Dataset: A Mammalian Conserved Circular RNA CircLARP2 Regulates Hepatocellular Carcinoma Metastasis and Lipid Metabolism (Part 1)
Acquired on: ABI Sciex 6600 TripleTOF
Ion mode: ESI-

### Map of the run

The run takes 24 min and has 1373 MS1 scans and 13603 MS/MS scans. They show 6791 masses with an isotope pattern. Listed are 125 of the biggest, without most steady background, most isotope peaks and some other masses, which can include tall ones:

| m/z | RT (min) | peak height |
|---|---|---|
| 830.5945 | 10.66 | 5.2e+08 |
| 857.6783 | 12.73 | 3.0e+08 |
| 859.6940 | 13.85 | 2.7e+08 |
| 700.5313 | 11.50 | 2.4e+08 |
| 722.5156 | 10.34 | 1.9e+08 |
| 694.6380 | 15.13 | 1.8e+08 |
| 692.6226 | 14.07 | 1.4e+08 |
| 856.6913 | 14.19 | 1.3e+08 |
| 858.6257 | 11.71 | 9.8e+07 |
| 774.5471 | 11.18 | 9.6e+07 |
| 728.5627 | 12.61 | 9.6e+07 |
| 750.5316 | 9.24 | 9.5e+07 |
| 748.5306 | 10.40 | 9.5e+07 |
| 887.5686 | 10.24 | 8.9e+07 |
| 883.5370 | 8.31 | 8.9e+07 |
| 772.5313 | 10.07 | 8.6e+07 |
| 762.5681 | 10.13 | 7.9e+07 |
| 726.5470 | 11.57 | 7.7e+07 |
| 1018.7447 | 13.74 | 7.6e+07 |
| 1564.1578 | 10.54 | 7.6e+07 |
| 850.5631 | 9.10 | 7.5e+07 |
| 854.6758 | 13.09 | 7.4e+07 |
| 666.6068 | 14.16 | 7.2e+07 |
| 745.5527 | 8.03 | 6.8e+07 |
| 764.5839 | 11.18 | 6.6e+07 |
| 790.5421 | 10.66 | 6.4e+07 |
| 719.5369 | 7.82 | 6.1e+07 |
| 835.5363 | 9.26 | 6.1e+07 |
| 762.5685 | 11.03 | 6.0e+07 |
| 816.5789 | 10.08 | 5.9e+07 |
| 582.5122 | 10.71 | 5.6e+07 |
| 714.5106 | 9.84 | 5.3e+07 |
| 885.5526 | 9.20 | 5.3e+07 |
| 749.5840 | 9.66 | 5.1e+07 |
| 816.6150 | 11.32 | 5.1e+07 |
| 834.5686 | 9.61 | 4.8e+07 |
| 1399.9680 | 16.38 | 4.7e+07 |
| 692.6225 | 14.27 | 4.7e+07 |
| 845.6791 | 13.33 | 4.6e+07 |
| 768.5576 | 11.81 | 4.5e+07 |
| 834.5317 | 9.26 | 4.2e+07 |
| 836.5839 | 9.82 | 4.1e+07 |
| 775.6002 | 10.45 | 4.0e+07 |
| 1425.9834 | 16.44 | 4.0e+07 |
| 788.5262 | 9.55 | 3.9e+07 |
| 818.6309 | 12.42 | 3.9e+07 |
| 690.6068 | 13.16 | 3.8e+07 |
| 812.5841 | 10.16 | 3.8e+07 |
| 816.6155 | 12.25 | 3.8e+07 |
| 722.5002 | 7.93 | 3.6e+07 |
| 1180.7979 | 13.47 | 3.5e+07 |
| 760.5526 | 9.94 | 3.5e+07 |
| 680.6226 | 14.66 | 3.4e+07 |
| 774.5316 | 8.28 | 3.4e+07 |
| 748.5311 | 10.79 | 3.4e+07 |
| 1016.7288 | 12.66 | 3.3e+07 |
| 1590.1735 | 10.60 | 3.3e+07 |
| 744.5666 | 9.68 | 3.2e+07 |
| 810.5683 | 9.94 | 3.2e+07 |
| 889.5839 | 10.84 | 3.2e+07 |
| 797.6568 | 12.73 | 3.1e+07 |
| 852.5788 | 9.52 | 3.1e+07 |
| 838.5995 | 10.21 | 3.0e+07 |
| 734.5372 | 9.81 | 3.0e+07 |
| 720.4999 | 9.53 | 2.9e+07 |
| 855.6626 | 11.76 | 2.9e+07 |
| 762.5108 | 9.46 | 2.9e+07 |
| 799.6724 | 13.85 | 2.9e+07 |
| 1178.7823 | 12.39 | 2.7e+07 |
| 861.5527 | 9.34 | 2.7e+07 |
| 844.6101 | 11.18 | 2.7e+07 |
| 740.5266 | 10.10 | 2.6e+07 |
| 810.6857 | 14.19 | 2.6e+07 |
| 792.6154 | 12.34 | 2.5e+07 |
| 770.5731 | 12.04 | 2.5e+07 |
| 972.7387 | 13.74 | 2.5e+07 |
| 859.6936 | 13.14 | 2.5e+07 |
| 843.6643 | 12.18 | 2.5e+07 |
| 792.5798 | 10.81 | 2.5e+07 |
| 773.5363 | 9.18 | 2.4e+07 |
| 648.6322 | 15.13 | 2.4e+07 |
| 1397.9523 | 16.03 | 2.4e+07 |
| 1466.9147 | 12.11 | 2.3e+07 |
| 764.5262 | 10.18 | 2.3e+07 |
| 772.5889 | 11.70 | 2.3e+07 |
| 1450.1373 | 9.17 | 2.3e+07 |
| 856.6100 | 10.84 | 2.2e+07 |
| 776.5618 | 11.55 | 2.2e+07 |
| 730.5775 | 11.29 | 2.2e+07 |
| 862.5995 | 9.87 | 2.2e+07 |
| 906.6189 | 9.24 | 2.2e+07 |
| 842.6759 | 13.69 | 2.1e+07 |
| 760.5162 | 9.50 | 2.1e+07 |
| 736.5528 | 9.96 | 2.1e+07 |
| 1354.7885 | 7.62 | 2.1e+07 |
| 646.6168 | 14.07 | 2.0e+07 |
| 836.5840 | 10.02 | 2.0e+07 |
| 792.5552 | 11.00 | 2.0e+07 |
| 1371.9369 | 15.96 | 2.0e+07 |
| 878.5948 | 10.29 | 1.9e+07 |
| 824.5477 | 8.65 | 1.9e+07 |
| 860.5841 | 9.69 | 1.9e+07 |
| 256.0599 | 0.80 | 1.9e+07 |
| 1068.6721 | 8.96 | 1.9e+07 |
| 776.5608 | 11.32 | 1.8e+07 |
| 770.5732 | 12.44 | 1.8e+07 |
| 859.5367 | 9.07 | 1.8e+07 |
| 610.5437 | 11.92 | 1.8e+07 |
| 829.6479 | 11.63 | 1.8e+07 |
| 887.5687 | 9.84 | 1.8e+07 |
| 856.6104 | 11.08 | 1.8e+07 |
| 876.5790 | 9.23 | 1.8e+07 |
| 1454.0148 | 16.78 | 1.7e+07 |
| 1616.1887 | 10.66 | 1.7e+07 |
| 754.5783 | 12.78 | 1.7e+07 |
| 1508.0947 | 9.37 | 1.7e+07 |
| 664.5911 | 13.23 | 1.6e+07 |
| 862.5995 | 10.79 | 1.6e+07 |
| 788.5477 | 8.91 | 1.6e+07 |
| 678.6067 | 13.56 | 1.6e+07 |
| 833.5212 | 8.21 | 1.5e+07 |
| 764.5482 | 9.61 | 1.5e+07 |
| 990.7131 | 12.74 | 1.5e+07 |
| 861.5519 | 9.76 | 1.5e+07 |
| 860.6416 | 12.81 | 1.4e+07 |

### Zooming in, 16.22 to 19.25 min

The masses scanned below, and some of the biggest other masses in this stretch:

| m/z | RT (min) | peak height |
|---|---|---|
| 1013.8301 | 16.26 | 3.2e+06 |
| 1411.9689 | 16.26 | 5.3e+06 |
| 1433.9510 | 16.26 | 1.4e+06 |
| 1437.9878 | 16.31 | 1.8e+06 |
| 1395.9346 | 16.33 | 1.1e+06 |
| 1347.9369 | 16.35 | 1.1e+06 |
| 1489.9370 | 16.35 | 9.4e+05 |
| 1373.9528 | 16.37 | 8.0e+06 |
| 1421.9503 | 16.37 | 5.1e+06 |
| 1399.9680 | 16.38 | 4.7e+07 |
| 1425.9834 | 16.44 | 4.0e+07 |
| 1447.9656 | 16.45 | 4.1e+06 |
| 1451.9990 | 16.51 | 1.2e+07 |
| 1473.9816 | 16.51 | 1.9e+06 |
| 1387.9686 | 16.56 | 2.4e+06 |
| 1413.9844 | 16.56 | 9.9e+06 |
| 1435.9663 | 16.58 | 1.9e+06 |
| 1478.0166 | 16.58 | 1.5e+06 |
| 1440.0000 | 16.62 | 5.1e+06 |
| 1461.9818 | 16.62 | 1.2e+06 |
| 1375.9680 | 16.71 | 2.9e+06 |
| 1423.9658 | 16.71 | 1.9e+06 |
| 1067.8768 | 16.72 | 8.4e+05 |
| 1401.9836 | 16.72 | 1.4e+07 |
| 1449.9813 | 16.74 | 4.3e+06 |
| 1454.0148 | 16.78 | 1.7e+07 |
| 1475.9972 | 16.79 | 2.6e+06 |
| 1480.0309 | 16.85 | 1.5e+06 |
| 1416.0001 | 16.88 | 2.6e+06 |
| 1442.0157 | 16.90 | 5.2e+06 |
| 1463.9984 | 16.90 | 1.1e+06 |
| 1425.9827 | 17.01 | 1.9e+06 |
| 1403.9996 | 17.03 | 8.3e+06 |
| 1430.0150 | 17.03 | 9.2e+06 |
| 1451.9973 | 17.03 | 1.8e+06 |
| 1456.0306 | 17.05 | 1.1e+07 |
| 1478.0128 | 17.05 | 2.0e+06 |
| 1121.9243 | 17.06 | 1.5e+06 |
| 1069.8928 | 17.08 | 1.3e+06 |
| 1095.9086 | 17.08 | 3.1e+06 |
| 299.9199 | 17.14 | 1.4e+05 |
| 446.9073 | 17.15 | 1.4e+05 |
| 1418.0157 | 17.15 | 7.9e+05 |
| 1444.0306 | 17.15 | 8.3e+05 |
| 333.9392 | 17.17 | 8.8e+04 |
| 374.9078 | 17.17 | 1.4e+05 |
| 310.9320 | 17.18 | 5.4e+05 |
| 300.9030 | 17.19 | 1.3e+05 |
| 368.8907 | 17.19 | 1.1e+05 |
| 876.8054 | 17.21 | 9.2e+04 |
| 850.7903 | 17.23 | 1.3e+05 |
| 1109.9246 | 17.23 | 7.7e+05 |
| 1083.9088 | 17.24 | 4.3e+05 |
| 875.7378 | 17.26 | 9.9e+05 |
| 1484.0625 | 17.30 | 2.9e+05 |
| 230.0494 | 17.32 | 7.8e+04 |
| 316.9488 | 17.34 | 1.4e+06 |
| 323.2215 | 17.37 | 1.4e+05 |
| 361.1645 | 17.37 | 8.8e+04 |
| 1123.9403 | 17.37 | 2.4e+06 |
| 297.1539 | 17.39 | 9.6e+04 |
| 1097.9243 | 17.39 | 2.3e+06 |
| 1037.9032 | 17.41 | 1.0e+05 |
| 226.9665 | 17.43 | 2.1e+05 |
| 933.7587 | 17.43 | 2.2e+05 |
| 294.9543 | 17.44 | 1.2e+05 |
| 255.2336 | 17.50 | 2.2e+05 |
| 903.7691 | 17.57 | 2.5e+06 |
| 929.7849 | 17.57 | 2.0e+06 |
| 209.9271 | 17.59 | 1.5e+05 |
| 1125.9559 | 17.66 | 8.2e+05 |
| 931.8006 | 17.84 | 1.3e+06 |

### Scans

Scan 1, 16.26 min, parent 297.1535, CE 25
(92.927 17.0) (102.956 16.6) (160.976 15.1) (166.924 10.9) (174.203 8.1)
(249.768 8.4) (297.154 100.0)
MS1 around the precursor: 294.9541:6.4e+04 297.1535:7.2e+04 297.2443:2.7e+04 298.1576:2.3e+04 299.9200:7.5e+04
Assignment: Likely inorganic or metal-containing ion. Estimated probability 0.80.

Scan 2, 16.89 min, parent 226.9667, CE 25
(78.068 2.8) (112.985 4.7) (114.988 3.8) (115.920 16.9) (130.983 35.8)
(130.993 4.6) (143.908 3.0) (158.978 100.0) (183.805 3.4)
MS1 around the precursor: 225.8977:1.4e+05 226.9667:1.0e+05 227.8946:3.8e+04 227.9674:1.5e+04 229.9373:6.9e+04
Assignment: Likely inorganic or metal-containing ion. Estimated probability 0.80.

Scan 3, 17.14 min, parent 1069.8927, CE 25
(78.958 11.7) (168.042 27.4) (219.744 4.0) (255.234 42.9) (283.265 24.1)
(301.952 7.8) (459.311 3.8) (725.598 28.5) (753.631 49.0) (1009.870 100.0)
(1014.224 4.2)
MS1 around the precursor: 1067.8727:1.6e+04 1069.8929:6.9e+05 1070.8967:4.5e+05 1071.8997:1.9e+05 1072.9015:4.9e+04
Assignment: Ion formula probably C62H122N2O9P-. Estimated probability 0.50.
Assigned peaks: 1009.870: C60H118N2O7P- loss of C2H4O2; 753.631: C44H86N2O5P-; 725.598: C42H82N2O5P-; 283.265: C18H35O2-; 255.234: C16H31O2-; 168.042: C8H8O4-•
Structure candidates for C61H122N2O7P [M+HCOO]-, most likely first: CCCCCCCCCCCCCC=CC(OC(=O)CCCCCCCCCCCCCCC)C(COP(=O)(O)OCC[N+](C)(C)C)NC(=O)CCCCCCCCCCCCCCCCCCCCC: 7%; CCCCCCCCCCCC=CC(OC(=O)CCCCCCCCCCCCCCC)C(COP(=O)(O)OCC[N+](C)(C)C)NC(=O)CCCCCCCCCCCCCCCCCCCCCCC: 5%; something else: 88%

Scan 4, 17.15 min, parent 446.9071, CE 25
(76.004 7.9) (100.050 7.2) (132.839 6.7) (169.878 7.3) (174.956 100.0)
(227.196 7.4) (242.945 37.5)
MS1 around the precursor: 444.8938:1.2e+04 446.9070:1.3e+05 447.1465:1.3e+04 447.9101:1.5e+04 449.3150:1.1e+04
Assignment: Likely inorganic or metal-containing ion. Estimated probability 0.65.

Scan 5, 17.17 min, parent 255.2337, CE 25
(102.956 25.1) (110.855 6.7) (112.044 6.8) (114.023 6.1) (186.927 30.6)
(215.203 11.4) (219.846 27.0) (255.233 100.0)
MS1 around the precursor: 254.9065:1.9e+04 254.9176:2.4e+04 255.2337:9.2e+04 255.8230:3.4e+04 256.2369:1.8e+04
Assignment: The ion is C16H31O2-. This scan alone may not settle the call.

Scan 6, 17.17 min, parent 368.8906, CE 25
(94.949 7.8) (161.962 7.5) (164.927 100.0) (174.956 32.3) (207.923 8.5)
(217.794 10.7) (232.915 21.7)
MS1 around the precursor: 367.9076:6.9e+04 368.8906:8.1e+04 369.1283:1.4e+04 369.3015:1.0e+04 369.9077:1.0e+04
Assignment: Likely inorganic or metal-containing ion. Estimated probability 0.80.

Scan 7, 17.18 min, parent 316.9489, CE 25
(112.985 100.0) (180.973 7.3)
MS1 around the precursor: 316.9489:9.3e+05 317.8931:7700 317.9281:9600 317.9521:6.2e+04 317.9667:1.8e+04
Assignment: Likely salt cluster ion: C5HO6F6Na2-. Estimated probability 0.95.

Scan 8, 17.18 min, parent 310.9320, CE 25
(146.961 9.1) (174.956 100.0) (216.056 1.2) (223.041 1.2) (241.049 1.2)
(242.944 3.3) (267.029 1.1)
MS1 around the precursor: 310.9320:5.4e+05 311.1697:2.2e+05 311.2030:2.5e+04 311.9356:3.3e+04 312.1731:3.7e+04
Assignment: Likely inorganic or metal-containing ion. Estimated probability 0.80.

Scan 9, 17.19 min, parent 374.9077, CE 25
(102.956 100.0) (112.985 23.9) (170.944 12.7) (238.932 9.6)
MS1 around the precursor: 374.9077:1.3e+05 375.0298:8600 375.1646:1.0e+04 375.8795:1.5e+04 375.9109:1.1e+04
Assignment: Likely salt cluster ion: C5H5O10ClNa5-. Estimated probability 0.97.

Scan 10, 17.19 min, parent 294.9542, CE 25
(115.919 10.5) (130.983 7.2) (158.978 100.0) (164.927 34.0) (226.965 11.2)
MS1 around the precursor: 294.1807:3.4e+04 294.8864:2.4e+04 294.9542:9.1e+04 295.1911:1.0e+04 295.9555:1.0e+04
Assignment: Likely inorganic or metal-containing ion. Estimated probability 0.80.

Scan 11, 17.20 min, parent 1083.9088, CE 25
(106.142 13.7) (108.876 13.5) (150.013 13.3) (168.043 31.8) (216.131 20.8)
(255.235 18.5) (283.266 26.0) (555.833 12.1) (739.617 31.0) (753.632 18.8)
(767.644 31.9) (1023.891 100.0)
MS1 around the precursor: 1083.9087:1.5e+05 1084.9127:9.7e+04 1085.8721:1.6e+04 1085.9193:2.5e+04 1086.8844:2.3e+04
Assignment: C63H124N2O9P-; most likely C62H123N2O7P as [M+HCOO]-. No structure assigned.

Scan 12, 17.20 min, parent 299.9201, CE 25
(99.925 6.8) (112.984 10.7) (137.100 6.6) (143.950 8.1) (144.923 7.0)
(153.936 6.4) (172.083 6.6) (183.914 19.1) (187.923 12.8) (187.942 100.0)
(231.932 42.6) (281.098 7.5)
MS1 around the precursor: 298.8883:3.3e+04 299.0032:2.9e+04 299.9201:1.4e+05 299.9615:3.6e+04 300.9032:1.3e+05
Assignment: Likely inorganic or metal-containing ion. Estimated probability 0.80.

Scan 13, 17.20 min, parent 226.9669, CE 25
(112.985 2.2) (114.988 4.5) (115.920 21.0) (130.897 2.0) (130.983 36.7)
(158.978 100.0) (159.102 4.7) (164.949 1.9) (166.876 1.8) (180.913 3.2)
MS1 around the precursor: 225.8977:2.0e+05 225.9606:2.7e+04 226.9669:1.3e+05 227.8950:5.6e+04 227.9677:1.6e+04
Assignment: Likely inorganic or metal-containing ion. Estimated probability 0.80.

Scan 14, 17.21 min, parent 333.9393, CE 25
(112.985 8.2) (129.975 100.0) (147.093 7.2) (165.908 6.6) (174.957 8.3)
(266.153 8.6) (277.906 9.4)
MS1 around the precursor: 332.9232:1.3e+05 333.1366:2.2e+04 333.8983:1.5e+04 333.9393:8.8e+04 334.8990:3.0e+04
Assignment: Likely inorganic or metal-containing ion. Estimated probability 0.80.

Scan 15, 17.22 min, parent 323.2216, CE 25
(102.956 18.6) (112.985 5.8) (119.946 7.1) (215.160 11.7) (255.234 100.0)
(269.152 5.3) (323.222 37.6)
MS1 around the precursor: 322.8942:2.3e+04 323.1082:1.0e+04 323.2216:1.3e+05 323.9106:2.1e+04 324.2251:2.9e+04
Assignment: Ion formula probably C17H32NaO4-. This ion alone may not settle the call. Estimated probability 0.89.
Assigned peaks: 323.222: precursor; 255.234: C16H31O2- loss of CHNaO2

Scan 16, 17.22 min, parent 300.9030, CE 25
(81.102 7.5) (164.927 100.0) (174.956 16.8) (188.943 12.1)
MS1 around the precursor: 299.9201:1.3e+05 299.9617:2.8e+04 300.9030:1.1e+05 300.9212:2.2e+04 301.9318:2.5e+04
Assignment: Likely inorganic or metal-containing ion. Estimated probability 0.80.

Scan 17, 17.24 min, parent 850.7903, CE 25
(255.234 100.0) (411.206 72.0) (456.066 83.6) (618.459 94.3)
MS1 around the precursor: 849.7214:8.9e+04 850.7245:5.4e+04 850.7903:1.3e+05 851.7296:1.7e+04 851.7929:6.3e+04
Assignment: Ion formula probably C53H104NO6-. This scan alone may not settle the call.

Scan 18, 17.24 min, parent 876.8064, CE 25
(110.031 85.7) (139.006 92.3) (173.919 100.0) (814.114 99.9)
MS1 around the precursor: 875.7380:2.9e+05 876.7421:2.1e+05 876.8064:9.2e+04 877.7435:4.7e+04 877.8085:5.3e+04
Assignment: Ion formula probably C55H106NO6-. This scan alone may not settle the call. Much of the strong signal is not assigned to this ion. The spectrum may be mixed.

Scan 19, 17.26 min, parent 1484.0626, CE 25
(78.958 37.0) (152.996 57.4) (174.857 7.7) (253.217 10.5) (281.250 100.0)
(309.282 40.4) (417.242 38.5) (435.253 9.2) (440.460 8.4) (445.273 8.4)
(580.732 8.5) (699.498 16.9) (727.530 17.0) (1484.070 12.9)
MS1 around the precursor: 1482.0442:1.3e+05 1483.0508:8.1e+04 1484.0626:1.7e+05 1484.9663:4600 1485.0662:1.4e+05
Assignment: C83H153O17P2-; most likely C83H154O17P2 as [M-H]-. No structure assigned. Estimated probability 0.72. Likely class: Glycerophospholipids.
Assigned peaks: 1484.070: precursor; 445.273: C23H42O6P-; 435.253: C21H40O7P-; 417.242: C21H38O6P-; 309.282: C20H37O2-; 281.250: C18H33O2-; 152.996: C3H6O5P-; 78.958: O3P-

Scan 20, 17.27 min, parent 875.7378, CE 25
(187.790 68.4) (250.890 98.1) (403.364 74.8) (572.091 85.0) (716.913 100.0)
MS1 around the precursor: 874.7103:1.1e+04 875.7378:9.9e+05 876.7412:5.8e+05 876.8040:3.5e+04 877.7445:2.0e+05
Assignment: Ion formula probably C54H99O8-. Much of the strong signal is not assigned to this ion.

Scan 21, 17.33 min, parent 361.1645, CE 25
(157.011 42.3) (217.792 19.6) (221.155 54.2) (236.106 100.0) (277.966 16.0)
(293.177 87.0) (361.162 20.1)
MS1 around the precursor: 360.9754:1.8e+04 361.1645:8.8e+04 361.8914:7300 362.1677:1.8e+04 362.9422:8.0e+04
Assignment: C18H26NaO6-; most likely C17H26O4 as [M-H+HCOONa]-. No structure assigned. This ion alone may not settle the call. Estimated probability 0.91.
Assigned peaks: 361.162: precursor; 293.177: C17H25O4- loss of CHNaO2; 236.106: C13H16O4-•; 221.155: C14H21O2- loss of C4H5NaO4

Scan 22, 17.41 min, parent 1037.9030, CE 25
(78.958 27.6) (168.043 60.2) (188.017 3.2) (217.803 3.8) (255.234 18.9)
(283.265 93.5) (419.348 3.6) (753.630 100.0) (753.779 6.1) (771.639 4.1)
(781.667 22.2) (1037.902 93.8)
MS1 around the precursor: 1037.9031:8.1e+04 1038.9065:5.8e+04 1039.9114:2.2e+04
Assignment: Ion formula probably C62H122N2O7P-. This ion alone may not settle the call. Estimated probability 0.59.
Assigned peaks: 1037.902: precursor; 771.639: C44H88N2O6P-; 753.630: C44H86N2O5P-; 283.265: C18H35O2-; 255.234: C16H31O2-; 168.043: C4H11NO4P-

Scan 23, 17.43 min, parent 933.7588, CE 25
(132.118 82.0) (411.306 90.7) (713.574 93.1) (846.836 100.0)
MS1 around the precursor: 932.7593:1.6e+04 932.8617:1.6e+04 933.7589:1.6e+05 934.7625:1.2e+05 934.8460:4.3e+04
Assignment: Ion formula probably C60H101O7-. Estimated probability 0.62.
Assigned peaks: 713.574: C45H77O6-; 411.306: C31H39-

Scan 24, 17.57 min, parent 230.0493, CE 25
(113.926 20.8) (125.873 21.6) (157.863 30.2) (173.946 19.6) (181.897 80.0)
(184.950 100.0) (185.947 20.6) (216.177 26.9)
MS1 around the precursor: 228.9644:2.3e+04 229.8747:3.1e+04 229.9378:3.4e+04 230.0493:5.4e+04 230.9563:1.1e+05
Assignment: Likely inorganic or metal-containing ion. Estimated probability 0.80. The spectrum may be mixed.

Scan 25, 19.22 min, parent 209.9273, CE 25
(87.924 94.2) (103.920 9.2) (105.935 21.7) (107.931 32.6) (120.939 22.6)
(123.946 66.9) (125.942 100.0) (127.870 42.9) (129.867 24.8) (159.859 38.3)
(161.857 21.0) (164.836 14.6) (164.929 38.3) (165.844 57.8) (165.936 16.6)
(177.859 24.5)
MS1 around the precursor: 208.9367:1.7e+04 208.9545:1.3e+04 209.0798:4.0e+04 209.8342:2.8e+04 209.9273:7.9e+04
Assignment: Likely inorganic or metal-containing ion. Estimated probability 0.80.

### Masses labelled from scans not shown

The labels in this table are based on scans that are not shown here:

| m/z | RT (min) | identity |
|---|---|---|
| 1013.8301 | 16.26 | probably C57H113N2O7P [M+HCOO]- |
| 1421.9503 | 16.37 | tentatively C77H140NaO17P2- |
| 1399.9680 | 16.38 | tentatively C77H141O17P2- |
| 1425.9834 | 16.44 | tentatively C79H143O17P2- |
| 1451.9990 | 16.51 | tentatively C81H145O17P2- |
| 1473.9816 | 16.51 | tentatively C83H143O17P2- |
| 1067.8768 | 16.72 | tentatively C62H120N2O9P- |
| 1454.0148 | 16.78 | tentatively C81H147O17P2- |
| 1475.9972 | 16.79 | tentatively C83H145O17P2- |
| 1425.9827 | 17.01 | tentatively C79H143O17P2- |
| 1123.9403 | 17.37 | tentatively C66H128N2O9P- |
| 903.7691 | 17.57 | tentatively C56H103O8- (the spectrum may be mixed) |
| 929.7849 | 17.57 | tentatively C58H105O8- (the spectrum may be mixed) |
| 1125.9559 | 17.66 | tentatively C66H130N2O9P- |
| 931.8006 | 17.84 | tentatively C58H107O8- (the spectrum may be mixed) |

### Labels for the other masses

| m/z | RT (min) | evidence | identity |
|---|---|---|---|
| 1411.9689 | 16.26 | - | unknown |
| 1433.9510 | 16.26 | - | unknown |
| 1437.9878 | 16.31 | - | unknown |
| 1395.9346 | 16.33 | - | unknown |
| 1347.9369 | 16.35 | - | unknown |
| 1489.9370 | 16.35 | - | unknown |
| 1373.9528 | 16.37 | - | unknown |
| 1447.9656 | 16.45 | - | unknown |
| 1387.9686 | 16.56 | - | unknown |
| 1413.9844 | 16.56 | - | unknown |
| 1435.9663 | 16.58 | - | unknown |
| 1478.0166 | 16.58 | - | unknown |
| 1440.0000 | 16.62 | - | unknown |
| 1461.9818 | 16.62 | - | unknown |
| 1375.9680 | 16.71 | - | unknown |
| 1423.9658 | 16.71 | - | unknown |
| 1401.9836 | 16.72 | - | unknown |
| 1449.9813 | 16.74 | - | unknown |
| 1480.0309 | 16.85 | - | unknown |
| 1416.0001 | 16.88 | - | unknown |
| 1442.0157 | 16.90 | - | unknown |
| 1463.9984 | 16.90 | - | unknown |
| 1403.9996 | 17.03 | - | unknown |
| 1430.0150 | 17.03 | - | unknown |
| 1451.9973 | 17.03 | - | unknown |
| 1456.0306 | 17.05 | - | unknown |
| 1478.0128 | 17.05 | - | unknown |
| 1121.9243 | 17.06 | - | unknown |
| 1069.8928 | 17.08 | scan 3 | tentatively C62H122N2O9P- |
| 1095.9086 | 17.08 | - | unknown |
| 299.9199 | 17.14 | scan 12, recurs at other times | probably an inorganic or metal-containing ion (perhaps background, or a peak's tail) |
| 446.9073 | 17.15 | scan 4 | probably an inorganic or metal-containing ion |
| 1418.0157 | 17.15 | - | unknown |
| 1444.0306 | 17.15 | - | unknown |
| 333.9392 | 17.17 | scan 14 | probably an inorganic or metal-containing ion |
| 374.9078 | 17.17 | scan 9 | probably a salt cluster ion |
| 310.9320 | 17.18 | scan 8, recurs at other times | probably an inorganic or metal-containing ion (perhaps background, or a peak's tail) |
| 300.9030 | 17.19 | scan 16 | probably an inorganic or metal-containing ion |
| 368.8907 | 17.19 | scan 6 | probably an inorganic or metal-containing ion |
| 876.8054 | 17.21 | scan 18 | tentatively C55H106NO6- (the spectrum may be mixed) |
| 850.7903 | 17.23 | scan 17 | tentatively C53H104NO6- |
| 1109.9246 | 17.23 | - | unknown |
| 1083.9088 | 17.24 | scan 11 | probably C62H123N2O7P [M+HCOO]- |
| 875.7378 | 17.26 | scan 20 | tentatively C54H99O8- (the spectrum may be mixed) |
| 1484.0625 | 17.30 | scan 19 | probably C83H154O17P2 [M-H]- |
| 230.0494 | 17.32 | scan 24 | probably an inorganic or metal-containing ion |
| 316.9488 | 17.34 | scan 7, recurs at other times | probably a salt cluster ion (perhaps background, or a peak's tail) |
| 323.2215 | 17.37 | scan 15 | tentatively C17H32NaO4- |
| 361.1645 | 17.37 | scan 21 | probably C17H26O4 [M-H+HCOONa]- |
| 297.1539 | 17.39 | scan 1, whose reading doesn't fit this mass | unknown |
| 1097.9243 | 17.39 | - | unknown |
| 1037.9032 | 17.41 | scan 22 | tentatively C62H122N2O7P- |
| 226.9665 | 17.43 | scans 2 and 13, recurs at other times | probably an inorganic or metal-containing ion (perhaps background, or a peak's tail) |
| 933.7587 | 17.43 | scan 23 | tentatively C60H101O7- |
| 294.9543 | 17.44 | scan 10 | probably an inorganic or metal-containing ion |
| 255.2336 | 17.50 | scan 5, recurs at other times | probably C16H31O2- (perhaps background, or a peak's tail) |
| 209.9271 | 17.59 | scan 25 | probably an inorganic or metal-containing ion |